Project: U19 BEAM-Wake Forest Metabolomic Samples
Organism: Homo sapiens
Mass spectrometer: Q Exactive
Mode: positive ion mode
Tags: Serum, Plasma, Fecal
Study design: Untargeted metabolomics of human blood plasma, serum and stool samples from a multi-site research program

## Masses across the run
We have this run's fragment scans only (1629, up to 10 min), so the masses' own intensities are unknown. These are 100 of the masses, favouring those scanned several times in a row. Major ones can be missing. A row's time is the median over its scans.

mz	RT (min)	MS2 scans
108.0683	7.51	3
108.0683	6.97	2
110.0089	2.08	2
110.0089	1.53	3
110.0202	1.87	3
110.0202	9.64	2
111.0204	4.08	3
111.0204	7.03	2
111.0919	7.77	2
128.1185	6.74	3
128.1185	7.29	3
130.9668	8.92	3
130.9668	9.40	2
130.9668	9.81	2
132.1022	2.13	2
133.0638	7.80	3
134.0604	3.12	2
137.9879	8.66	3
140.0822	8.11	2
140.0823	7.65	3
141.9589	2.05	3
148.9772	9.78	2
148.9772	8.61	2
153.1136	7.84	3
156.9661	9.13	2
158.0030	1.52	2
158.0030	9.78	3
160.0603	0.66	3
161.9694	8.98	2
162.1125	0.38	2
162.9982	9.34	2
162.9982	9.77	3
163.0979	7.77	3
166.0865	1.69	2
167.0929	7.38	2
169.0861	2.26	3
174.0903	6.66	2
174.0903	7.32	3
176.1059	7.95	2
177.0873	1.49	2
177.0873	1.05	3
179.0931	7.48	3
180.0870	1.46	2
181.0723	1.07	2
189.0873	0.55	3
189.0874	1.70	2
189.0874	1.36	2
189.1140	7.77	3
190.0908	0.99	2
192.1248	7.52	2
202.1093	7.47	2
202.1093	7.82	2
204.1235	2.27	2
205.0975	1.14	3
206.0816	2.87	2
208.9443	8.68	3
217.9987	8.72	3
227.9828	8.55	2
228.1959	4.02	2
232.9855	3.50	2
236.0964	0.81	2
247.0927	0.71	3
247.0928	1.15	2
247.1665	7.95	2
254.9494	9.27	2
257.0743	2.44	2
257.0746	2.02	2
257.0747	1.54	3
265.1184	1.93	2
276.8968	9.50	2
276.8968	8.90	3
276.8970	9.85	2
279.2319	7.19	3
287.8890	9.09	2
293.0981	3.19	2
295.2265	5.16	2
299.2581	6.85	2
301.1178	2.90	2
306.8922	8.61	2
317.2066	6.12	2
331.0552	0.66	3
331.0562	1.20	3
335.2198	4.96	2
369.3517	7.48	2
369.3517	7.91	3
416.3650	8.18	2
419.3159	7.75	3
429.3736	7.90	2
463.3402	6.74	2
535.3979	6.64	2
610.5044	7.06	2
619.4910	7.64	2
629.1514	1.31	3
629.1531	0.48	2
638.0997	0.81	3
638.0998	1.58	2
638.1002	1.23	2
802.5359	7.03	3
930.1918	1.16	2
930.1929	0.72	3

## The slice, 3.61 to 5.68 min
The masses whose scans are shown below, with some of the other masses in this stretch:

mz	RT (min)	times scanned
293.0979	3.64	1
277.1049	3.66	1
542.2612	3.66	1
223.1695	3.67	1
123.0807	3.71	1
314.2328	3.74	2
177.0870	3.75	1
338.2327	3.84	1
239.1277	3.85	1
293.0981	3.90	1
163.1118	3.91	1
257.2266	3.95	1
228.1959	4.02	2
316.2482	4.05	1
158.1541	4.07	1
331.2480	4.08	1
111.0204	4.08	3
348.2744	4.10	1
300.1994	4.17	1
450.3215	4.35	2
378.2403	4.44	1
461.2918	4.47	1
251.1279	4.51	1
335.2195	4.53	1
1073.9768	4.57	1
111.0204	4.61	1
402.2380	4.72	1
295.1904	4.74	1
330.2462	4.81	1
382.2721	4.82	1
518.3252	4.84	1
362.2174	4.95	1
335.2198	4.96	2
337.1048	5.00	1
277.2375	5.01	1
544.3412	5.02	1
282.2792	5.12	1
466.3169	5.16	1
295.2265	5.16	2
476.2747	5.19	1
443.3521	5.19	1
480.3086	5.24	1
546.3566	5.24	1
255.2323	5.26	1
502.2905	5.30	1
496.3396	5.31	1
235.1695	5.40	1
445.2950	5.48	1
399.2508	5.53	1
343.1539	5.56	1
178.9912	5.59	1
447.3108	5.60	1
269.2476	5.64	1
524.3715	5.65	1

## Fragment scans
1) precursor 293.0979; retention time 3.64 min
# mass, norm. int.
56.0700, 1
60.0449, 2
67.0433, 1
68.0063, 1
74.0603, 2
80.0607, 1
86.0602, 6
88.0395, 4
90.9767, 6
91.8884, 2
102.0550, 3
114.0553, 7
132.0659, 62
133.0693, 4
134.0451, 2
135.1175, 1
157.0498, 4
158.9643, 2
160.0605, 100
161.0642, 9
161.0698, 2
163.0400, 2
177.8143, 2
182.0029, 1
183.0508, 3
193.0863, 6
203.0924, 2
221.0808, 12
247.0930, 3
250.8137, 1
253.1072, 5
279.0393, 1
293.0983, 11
C10H16N2O8, seen as [M+H]+. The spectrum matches EDTA, O=C(O)CN(CCN(CC(=O)O)CC(=O)O)CC(=O)O (MSI level 2).
Annotated peaks:
- 293.0983 precursor
- 247.0930 C9H15N2O6+ (CH2O2 lost)
- 160.0605 C6H10NO4+ (*CCN(CC(=O)O)CC(=O)O)
- 134.0451 C4H8NO4+ (*N(CC(=O)O)CC(=O)O)
- 132.0659 C5H10NO3+ (C5H7NO5 lost)
- 114.0553 C5H8NO2+ (C5H9NO6 lost)
- 102.0550 C4H8NO2+ (C6H9NO6 lost)
- 88.0395 C3H6NO2+
- 86.0602 C4H8NO+
- 74.0603 C3H8NO+
- 60.0449 C2H6NO+

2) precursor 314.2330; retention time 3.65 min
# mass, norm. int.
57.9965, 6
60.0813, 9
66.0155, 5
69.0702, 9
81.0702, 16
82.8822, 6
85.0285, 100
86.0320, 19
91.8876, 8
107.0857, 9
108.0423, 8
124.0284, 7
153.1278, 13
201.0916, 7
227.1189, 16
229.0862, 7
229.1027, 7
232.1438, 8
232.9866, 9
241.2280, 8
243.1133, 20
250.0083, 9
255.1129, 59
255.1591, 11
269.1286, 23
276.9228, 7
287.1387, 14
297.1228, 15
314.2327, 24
Level 3: CAR 10:1 | C17H31NO4 | [M+H]+. The chain is known only by its carbons and double bonds.
Annotated peaks:
- 314.2327 precursor
- 255.1591 C14H23O4+ (C3H9N lost)
- 153.1278 C10H17O+ (C7H15NO3 lost)
- 107.0857 C8H11+
- 85.0285 C4H5O2+
- 81.0702 C6H9+
- 69.0702 C5H9+
- 60.0813 C3H10N+

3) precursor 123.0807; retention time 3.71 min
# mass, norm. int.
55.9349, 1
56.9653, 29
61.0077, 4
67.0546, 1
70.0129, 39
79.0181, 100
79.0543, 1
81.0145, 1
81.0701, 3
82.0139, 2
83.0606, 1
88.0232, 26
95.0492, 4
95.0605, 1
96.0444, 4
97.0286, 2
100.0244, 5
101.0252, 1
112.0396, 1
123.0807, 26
Ion C8H11O+, likely [M+H]+ of C8H10O; structure open. (p = 0.98).
Annotated peaks:
- 123.0807 precursor
- 79.0181 C5H3O+ (C3H8 lost)

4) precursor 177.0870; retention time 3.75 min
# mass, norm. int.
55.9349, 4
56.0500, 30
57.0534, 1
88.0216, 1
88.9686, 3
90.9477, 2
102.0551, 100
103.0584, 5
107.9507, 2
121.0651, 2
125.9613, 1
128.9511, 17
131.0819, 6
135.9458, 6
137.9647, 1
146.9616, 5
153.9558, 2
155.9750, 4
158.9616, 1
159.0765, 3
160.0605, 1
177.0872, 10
[M+H]+ of C6H12N2O4; best candidate, uncertain: Ethylenediaminediacetic acid, O=C(O)CNCCNCC(=O)O. A better scan would help confirm this. (p = 0.65).
Chance of each structure for C6H12N2O4 [M+H]+:
- Ethylenediaminediacetic acid, O=C(O)CNCCNCC(=O)O (65%)
- 2-amino-4-(2-aminoacetyl)oxybutanoic acid, NCC(=O)OCCC(N)C(=O)O (4%)
- something else (31%)
Annotated peaks:
- 177.0872 precursor
- 131.0819 C5H11N2O2+ (CH2O2 lost)
- 102.0551 C4H8NO2+ (C2H5NO2 lost)
- 56.0500 C3H6N+ (C3H7NO4 lost)

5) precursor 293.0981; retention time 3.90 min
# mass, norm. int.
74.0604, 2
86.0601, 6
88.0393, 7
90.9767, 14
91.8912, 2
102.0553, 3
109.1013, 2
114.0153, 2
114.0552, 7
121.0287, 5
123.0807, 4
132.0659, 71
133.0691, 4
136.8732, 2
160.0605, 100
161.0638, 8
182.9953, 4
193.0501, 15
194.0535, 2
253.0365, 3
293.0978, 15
Ion C10H17N2O8+, likely [M+H]+ of C10H16N2O8; structure open. (p = 0.72).
Annotated peaks:
- 293.0978 precursor
- 160.0605 C6H10NO4+ (C4H7NO4 lost)
- 132.0659 C5H10NO3+ (C5H7NO5 lost)
- 121.0287 C7H5O2+
- 114.0552 C5H8NO2+ (C5H9NO6 lost)
- 88.0393 C3H6NO2+
- 86.0601 C4H8NO+

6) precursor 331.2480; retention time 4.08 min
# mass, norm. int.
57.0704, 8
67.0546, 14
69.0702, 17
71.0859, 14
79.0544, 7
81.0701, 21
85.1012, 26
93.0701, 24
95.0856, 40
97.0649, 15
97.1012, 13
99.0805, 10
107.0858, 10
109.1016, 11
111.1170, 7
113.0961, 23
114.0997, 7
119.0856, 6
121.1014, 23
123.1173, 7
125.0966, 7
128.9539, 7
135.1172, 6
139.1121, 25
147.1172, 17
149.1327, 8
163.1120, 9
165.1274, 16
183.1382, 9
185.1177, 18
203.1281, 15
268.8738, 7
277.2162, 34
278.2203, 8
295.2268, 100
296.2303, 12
Ion C18H35O5+, likely [M+H]+ of C18H34O5; structure open. (p = 0.95).
Annotated peaks:
- 295.2268 C18H31O3+ (2 H2O lost)
- 277.2162 C18H29O2+ (3 H2O lost)
- 203.1281 C10H19O4+ (C8H16O lost)
- 185.1177 C10H17O3+ (C8H18O2 lost)
- 183.1382 C11H19O2+ (C7H16O3 lost)
- 165.1274 C11H17O+
- 163.1120 C11H15O+
- 149.1327 C11H17+
- 147.1172 C11H15+
- 139.1121 C9H15O+ (C9H20O4 lost)
- 135.1172 C10H15+
- 125.0966 C8H13O+
- 123.1173 C9H15+
- 121.1014 C9H13+
- 119.0856 C9H11+
- 113.0961 C7H13O+
- 111.1170 C8H15+
- 109.1016 C8H13+
- 107.0858 C8H11+
- 99.0805 C6H11O+
- 97.1012 C7H13+
- 97.0649 C6H9O+
- 95.0856 C7H11+
- 93.0701 C7H9+
- 85.1012 C6H13+
- 81.0701 C6H9+
- 79.0544 C6H7+
- 71.0859 C5H11+
- 69.0702 C5H9+
- 67.0546 C5H7+
- 57.0704 C4H9+

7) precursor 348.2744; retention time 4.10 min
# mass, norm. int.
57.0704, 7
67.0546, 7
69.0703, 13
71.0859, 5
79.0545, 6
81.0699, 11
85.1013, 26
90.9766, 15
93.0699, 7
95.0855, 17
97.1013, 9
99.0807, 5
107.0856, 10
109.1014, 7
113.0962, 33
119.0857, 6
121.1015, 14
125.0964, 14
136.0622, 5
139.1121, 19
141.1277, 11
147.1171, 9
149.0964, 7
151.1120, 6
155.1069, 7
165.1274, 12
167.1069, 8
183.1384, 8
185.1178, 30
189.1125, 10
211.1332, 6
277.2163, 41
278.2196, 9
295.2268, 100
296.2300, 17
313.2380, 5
Elutes with scan 6, and the two masses fit one molecule, C18H34O5, as [M+H]+ there and [M+NH4]+ here. A weak lead: FA 18:1;O3, C18H34O5, [M+NH4]+. (p = 0.57).
Annotated peaks:
- 313.2380 C18H33O4+ (H2O + NH3 lost)
- 295.2268 C18H31O3+ (2 H2O + NH3 lost)
- 277.2163 C18H29O2+
- 189.1125 C9H17O4+ (C9H21NO lost)
- 185.1178 C10H17O3+
- 183.1384 C11H19O2+
- 167.1069 C10H15O2+
- 165.1274 C11H17O+
- 155.1069 C9H15O2+
- 151.1120 C10H15O+
- 149.0964 C10H13O+
- 147.1171 C11H15+
- 141.1277 C9H17O+
- 139.1121 C9H15O+
- 125.0964 C8H13O+
- 121.1015 C9H13+
- 119.0857 C9H11+
- 113.0962 C7H13O+
- 109.1014 C8H13+
- 107.0856 C8H11+
- 99.0807 C6H11O+
- 97.1013 C7H13+
- 95.0855 C7H11+
- 93.0699 C7H9+
- 85.1013 C6H13+
- 81.0699 C6H9+
- 79.0545 C6H7+
- 71.0859 C5H11+
- 69.0703 C5H9+
- 67.0546 C5H7+
- 57.0704 C4H9+

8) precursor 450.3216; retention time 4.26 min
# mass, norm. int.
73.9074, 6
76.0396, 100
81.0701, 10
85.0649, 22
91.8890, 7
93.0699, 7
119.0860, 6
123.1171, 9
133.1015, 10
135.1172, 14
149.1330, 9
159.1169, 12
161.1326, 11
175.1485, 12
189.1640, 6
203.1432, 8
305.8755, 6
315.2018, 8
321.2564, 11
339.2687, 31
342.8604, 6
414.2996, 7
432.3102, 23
Ion formula C26H44NO5+; adduct and structure open. (p = 1.00).
Annotated peaks:
- 432.3102 C26H42NO4+ (H2O lost)
- 414.2996 C26H40NO3+ (2 H2O lost)
- 339.2687 C24H35O+
- 203.1432 C14H19O+
- 189.1640 C14H21+
- 175.1485 C13H19+
- 161.1326 C12H17+
- 159.1169 C12H15+
- 149.1330 C11H17+
- 135.1172 C10H15+
- 133.1015 C10H13+
- 123.1171 C9H15+
- 119.0860 C9H11+
- 93.0699 C7H9+
- 85.0649 C5H9O+
- 81.0701 C6H9+
- 76.0396 C2H6NO2+

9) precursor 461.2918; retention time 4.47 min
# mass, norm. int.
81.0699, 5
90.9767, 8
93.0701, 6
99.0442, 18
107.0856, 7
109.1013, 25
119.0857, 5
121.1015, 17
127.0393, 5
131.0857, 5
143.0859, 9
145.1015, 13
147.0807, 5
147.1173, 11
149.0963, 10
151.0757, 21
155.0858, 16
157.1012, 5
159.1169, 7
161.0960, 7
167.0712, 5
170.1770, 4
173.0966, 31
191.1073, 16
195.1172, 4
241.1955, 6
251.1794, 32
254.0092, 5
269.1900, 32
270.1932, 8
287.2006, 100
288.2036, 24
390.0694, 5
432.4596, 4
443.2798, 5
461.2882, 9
Tentative composition C27H41O6+. (p = 0.69).
Annotated peaks:
- 461.2882 precursor
- 443.2798 C27H39O5+ (H2O lost)
- 287.2006 C19H27O2+ (C8H14O4 lost)
- 269.1900 C19H25O+ (C8H16O5 lost)
- 251.1794 C19H23+
- 241.1955 C18H25+
- 195.1172 C15H15+
- 191.1073 C12H15O2+
- 173.0966 C12H13O+
- 167.0712 C9H11O3+
- 161.0960 C11H13O+
- 159.1169 C12H15+
- 157.1012 C12H13+
- 155.0858 C12H11+
- 151.0757 C9H11O2+
- 149.0963 C10H13O+
- 147.1173 C11H15+
- 147.0807 C10H11O+
- 145.1015 C11H13+
- 143.0859 C11H11+
- 131.0857 C10H11+
- 127.0393 C6H7O3+
- 121.1015 C9H13+
- 119.0857 C9H11+
- 109.1013 C8H13+
- 107.0856 C8H11+
- 99.0442 C5H7O2+
- 93.0701 C7H9+
- 81.0699 C6H9+

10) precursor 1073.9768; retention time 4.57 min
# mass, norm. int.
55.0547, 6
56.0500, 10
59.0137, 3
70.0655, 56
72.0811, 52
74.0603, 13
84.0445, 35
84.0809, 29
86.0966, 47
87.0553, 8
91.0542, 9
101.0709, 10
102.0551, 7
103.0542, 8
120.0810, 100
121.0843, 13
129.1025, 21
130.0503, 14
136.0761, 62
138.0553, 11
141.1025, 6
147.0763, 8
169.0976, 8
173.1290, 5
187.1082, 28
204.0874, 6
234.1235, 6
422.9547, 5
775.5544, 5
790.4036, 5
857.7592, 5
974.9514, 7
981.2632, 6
By mass alone: 173.1290 C8H17N2O2+, 169.0976 C8H13N2O2+, 147.0763 C5H11N2O3+, 141.1025 C7H13N2O+, 138.0553 C7H8NO2+, 136.0761 C8H10NO+, 130.0503 C5H8NO3+, 129.1025 C6H13N2O+, 120.0810 C8H10N+, 103.0542 C8H7+, 102.0551 C4H8NO2+, 101.0709 C4H9N2O+, 91.0542 C7H7+, 87.0553 C3H7N2O+, 86.0966 C5H12N+, 84.0809 C5H10N+, 84.0445 C4H6NO+, 74.0603 C3H8NO+, 72.0811 C4H10N+, 70.0655 C4H8N+, 56.0500 C3H6N+, 55.0547 C4H7+. Often a marker: 136.0761 (tyrosine immonium), 120.0810 (phenylalanine immonium), 86.0966 (leucine or isoleucine immonium); isomers are possible.

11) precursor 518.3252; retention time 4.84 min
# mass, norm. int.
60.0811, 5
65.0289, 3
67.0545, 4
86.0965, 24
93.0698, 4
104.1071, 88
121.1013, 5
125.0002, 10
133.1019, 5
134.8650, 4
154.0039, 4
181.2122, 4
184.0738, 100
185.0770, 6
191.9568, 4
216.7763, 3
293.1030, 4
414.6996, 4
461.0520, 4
Fragments are those of a lysophosphatidylcholine. Mass fits LPC 18:3, C26H48NO7P, as [M+H]+. The chain is known only by its carbons and double bonds.
Annotated peaks:
- 184.0738 C5H15NO4P+
- 133.1019 C10H13+
- 125.0002 C2H6O4P+
- 121.1013 C9H13+
- 104.1071 C5H14NO+
- 86.0965 C5H12N+
- 60.0811 C3H10N+

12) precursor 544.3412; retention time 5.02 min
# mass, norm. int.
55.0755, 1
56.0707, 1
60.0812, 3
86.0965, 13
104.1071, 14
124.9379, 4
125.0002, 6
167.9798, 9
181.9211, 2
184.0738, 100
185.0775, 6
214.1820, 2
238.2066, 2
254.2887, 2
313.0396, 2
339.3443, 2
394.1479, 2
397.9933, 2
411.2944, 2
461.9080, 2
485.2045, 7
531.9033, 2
Lipid: LPC 20:4 (C28H50NO7P, [M+H]+).
Annotated peaks:
- 184.0738 C5H15NO4P+
- 125.0002 C2H6O4P+
- 104.1071 C5H14NO+
- 86.0965 C5H12N+

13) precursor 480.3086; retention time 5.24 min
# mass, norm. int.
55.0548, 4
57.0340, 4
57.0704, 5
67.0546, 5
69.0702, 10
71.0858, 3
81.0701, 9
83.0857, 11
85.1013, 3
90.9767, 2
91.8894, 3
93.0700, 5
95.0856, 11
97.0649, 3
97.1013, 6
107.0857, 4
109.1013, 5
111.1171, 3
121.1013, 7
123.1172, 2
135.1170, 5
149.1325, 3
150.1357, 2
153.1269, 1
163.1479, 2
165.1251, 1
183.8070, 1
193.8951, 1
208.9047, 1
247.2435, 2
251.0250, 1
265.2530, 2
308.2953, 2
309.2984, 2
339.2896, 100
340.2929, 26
LPE 18:1, C23H46NO7P, [M+H]+; lysophosphatidylethanolamine by its class-specific fragments. Double-bond position and branching are not determined.
Annotated peaks:
- 339.2896 C21H39O3+ (C2H8NO4P lost)
- 135.1170 C10H15+
- 121.1013 C9H13+
- 109.1013 C8H13+
- 107.0857 C8H11+
- 97.1013 C7H13+
- 95.0856 C7H11+
- 93.0700 C7H9+
- 83.0857 C6H11+
- 81.0701 C6H9+
- 69.0702 C5H9+
- 67.0546 C5H7+
- 57.0704 C4H9+
- 55.0548 C4H7+

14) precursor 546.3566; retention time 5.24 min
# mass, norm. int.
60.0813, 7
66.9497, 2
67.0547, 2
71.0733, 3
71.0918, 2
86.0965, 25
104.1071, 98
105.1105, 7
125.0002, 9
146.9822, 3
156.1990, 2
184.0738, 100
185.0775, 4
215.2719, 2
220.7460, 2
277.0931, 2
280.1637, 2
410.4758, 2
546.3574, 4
A weak lead: LPC 20:3, C28H52NO7P, [M+H]+. (p = 0.62).
Annotated peaks:
- 546.3574 precursor
- 184.0738 C5H15NO4P+
- 125.0002 C2H6O4P+
- 104.1071 C5H14NO+
- 86.0965 C5H12N+
- 60.0813 C3H10N+

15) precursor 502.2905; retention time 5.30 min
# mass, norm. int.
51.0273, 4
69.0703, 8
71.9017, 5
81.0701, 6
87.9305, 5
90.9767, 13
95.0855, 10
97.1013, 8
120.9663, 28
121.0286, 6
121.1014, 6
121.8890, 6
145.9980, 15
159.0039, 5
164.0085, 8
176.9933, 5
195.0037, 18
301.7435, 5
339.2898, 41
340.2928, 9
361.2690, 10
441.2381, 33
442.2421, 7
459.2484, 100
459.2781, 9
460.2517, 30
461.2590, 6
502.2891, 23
Elutes with scan 13, and together they fit one molecule, C23H46NO7P, as [M+H]+ there and [M+Na]+ here. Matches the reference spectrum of LPE 18:1: C23H46NO7P, ion [M+Na]+. Double-bond position and branching are not determined.
Annotated peaks:
- 502.2891 precursor
- 459.2484 C21H41NaO7P+ (C2H5N lost)
- 441.2381 C21H39NaO6P+ (C2H7NO lost)
- 339.2898 C21H39O3+ (C2H7NNaO4P lost)
- 195.0037 C3H9NaO6P+
- 176.9933 C3H7NaO5P+
- 164.0085 C2H8NNaO4P+
- 145.9980 C2H6NNaO3P+
- 121.1014 C9H13+
- 97.1013 C7H13+
- 95.0855 C7H11+
- 81.0701 C6H9+

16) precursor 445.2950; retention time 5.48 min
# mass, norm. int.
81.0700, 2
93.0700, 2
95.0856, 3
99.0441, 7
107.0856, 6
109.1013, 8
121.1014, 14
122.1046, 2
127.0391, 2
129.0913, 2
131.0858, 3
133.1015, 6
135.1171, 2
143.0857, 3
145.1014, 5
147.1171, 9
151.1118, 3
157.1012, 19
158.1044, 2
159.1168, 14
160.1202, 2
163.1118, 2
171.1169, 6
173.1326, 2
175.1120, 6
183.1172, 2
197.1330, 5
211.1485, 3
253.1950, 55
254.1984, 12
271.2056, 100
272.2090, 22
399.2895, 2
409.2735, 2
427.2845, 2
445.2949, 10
Ion formula C27H41O5+; adduct and structure open. (p = 1.00). Likely class: Steroids and steroid derivatives.
Annotated peaks:
- 445.2949 precursor
- 271.2056 C19H27O+ (C8H14O4 lost)
- 253.1950 C19H25+ (C8H16O5 lost)
- 197.1330 C15H17+
- 175.1120 C12H15O+
- 171.1169 C13H15+
- 159.1168 C12H15+
- 157.1012 C12H13+
- 147.1171 C11H15+
- 145.1014 C11H13+
- 133.1015 C10H13+
- 121.1014 C9H13+
- 109.1013 C8H13+
- 107.0856 C8H11+
- 99.0441 C5H7O2+

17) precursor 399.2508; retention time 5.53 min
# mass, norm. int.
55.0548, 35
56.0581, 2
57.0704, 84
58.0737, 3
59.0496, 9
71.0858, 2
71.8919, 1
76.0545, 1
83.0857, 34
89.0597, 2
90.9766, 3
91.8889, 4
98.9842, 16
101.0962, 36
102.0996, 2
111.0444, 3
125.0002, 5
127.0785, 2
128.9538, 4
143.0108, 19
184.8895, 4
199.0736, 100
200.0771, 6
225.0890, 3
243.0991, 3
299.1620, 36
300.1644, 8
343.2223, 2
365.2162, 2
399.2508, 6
Tri(butoxyethyl)phosphate, CCCCOCCOP(=O)(OCCOCCCC)OCCOCCCC; C18H39O7P, [M+H]+. No standard was run. (p = 0.97).
Chance of each structure for C18H39O7P [M+H]+:
- Tri(butoxyethyl)phosphate, CCCCOCCOP(=O)(OCCOCCCC)OCCOCCCC (97%)
- something else (3%)
Annotated peaks:
- 399.2508 precursor
- 299.1620 C12H28O6P+ (*OP(=O)(OCCOCCCC)OCCOCCCC)
- 199.0736 C6H16O5P+
- 143.0108 C2H8O5P+
- 125.0002 C2H6O4P+
- 101.0962 C6H13O+ (*CCOCCCC)
- 98.9842 H4O4P+
- 83.0857 C6H11+
- 59.0496 C3H7O+
- 57.0704 C4H9+ (*CCCC)
- 55.0548 C4H7+

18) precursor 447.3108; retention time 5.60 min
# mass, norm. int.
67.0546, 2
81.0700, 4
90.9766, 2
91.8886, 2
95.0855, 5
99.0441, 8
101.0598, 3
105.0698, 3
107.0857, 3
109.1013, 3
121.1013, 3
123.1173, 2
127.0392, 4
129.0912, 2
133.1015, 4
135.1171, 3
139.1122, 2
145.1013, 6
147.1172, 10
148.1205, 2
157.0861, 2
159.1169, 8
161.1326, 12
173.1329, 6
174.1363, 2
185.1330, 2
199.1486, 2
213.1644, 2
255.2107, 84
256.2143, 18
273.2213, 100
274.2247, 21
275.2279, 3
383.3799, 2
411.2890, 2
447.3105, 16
Ion C27H43O5+, likely [M+H]+ of C27H42O5; structure open. (p = 0.97). Likely class: Steroids and steroid derivatives.
Annotated peaks:
- 447.3105 precursor
- 273.2213 C19H29O+ (C8H14O4 lost)
- 255.2107 C19H27+ (C8H16O5 lost)
- 173.1329 C13H17+
- 161.1326 C12H17+
- 159.1169 C12H15+
- 147.1172 C11H15+
- 145.1013 C11H13+
- 133.1015 C10H13+
- 127.0392 C6H7O3+
- 99.0441 C5H7O2+
- 95.0855 C7H11+
- 81.0700 C6H9+

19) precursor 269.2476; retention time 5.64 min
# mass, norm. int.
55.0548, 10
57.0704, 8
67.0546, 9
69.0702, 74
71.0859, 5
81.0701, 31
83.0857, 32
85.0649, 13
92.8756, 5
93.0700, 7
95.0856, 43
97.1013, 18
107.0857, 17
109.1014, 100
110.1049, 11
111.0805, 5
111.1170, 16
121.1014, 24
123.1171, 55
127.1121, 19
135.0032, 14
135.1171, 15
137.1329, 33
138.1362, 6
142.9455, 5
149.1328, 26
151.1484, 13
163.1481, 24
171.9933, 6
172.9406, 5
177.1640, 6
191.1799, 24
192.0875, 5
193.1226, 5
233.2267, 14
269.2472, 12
Ion C17H33O2+, likely [M+H]+ of C17H32O2; structure open. (p = 0.86).
Chance of each structure for C17H32O2 [M+H]+:
- CC(O)CC1C(C)(O)CCC2C(C)(C)CCCC21C (16%)
- something else (84%)
Annotated peaks:
- 269.2472 precursor
- 233.2267 C17H29+ (2 H2O lost)
- 191.1799 C14H23+
- 151.1484 C11H19+ (C6H14O2 lost)
- 137.1329 C10H17+ (C7H16O2 lost)
- 135.1171 C10H15+
- 127.1121 C8H15O+ (C9H18O lost)
- 123.1171 C9H15+ (C8H18O2 lost)
- 121.1014 C9H13+
- 111.1170 C8H15+ (C9H18O2 lost)
- 111.0805 C7H11O+ (C10H22O lost)
- 109.1014 C8H13+ (C9H20O2 lost)
- 107.0857 C8H11+
- 97.1013 C7H13+ (C10H20O2 lost)
- 95.0856 C7H11+ (C10H22O2 lost)
- 93.0700 C7H9+
- 85.0649 C5H9O+ (C12H24O lost)
- 83.0857 C6H11+ (C11H22O2 lost)
- 81.0701 C6H9+ (C11H24O2 lost)
- 71.0859 C5H11+ (C12H22O2 lost)
- 69.0702 C5H9+
- 67.0546 C5H7+
- 57.0704 C4H9+
- 55.0548 C4H7+

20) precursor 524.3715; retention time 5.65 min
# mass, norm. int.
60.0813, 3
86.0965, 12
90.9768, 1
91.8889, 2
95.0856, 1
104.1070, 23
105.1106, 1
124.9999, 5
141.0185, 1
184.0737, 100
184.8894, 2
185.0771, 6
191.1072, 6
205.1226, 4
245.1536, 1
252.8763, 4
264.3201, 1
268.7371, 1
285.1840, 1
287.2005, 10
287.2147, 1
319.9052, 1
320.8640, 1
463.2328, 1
Fragments are those of a lysophosphatidylcholine. Mass fits LPC 18:0, C26H54NO7P, as [M+H]+. Branching and the place of the chain on the backbone are not determined.
Annotated peaks:
- 287.2005 C19H27O2+
- 191.1072 C12H15O2+
- 184.0737 C5H15NO4P+
- 124.9999 C2H6O4P+
- 104.1070 C5H14NO+
- 86.0965 C5H12N+

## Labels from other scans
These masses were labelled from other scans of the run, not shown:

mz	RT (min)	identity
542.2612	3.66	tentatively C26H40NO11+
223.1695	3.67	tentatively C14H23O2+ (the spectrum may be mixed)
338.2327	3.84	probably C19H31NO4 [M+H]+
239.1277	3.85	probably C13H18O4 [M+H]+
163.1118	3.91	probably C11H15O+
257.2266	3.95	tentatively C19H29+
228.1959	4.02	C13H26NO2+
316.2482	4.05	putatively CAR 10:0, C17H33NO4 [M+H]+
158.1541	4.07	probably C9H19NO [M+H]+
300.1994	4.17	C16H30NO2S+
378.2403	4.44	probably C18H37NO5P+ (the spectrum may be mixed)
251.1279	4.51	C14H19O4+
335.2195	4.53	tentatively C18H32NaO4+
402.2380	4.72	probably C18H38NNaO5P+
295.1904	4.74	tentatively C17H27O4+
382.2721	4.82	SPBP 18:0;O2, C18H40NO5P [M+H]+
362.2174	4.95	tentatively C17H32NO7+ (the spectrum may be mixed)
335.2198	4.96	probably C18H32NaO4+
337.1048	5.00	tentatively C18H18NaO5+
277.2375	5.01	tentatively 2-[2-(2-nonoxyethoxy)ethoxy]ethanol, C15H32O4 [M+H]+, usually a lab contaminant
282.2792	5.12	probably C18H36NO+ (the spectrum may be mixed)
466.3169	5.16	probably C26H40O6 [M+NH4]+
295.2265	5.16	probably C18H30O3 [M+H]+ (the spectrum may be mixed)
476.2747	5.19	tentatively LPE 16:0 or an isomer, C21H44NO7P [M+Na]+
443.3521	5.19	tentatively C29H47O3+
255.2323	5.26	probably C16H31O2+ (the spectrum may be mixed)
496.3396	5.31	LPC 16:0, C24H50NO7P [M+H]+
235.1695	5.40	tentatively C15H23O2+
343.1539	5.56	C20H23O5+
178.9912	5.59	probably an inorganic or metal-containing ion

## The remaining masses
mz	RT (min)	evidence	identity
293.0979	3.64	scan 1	putatively EDTA, C10H16N2O8 [M+H]+, usually a lab contaminant
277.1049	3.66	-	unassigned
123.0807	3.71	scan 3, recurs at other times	probably C8H10O [M+H]+ (perhaps background, or a peak's tail)
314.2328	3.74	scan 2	CAR 10:1, C17H31NO4 [M+H]+
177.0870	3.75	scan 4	tentatively Ethylenediaminediacetic acid, C6H12N2O4 [M+H]+
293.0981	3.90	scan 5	probably C10H16N2O8 [M+H]+
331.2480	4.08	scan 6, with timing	probably [M+H]+ of the molecule that gives 348.2744 (tentatively FA 18:1;O3)
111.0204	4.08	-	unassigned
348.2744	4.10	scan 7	tentatively FA 18:1;O3, C18H34O5 [M+NH4]+
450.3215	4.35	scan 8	C26H44NO5+
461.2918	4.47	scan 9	tentatively C27H41O6+
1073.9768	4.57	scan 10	unassigned
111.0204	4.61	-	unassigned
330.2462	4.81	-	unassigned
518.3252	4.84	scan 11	LPC 18:3, C26H48NO7P [M+H]+
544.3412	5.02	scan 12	LPC 20:4, C28H50NO7P [M+H]+
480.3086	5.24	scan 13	LPE 18:1, C23H46NO7P [M+H]+
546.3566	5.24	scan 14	tentatively LPC 20:3, C28H52NO7P [M+H]+
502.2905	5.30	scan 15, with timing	probably [M+Na]+ of the molecule that gives 480.3086 (LPE 18:1)
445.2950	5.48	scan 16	C27H41O5+
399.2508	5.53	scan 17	Tri(butoxyethyl)phosphate, C18H39O7P [M+H]+, usually a lab contaminant
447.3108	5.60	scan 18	probably C27H42O5 [M+H]+
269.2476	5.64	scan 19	probably C17H32O2 [M+H]+
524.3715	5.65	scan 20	LPC 18:0, C26H54NO7P [M+H]+

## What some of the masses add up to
- At 4.10 min, 2 masses probably come from one molecule, tentatively FA 18:1;O3 (C18H34O5): 348.2744 [M+NH4]+ and 331.2480 [M+H]+.
- At 5.24 min, 2 masses probably come from one molecule, LPE 18:1 (C23H46NO7P): 480.3086 [M+H]+ and 502.2905 [M+Na]+.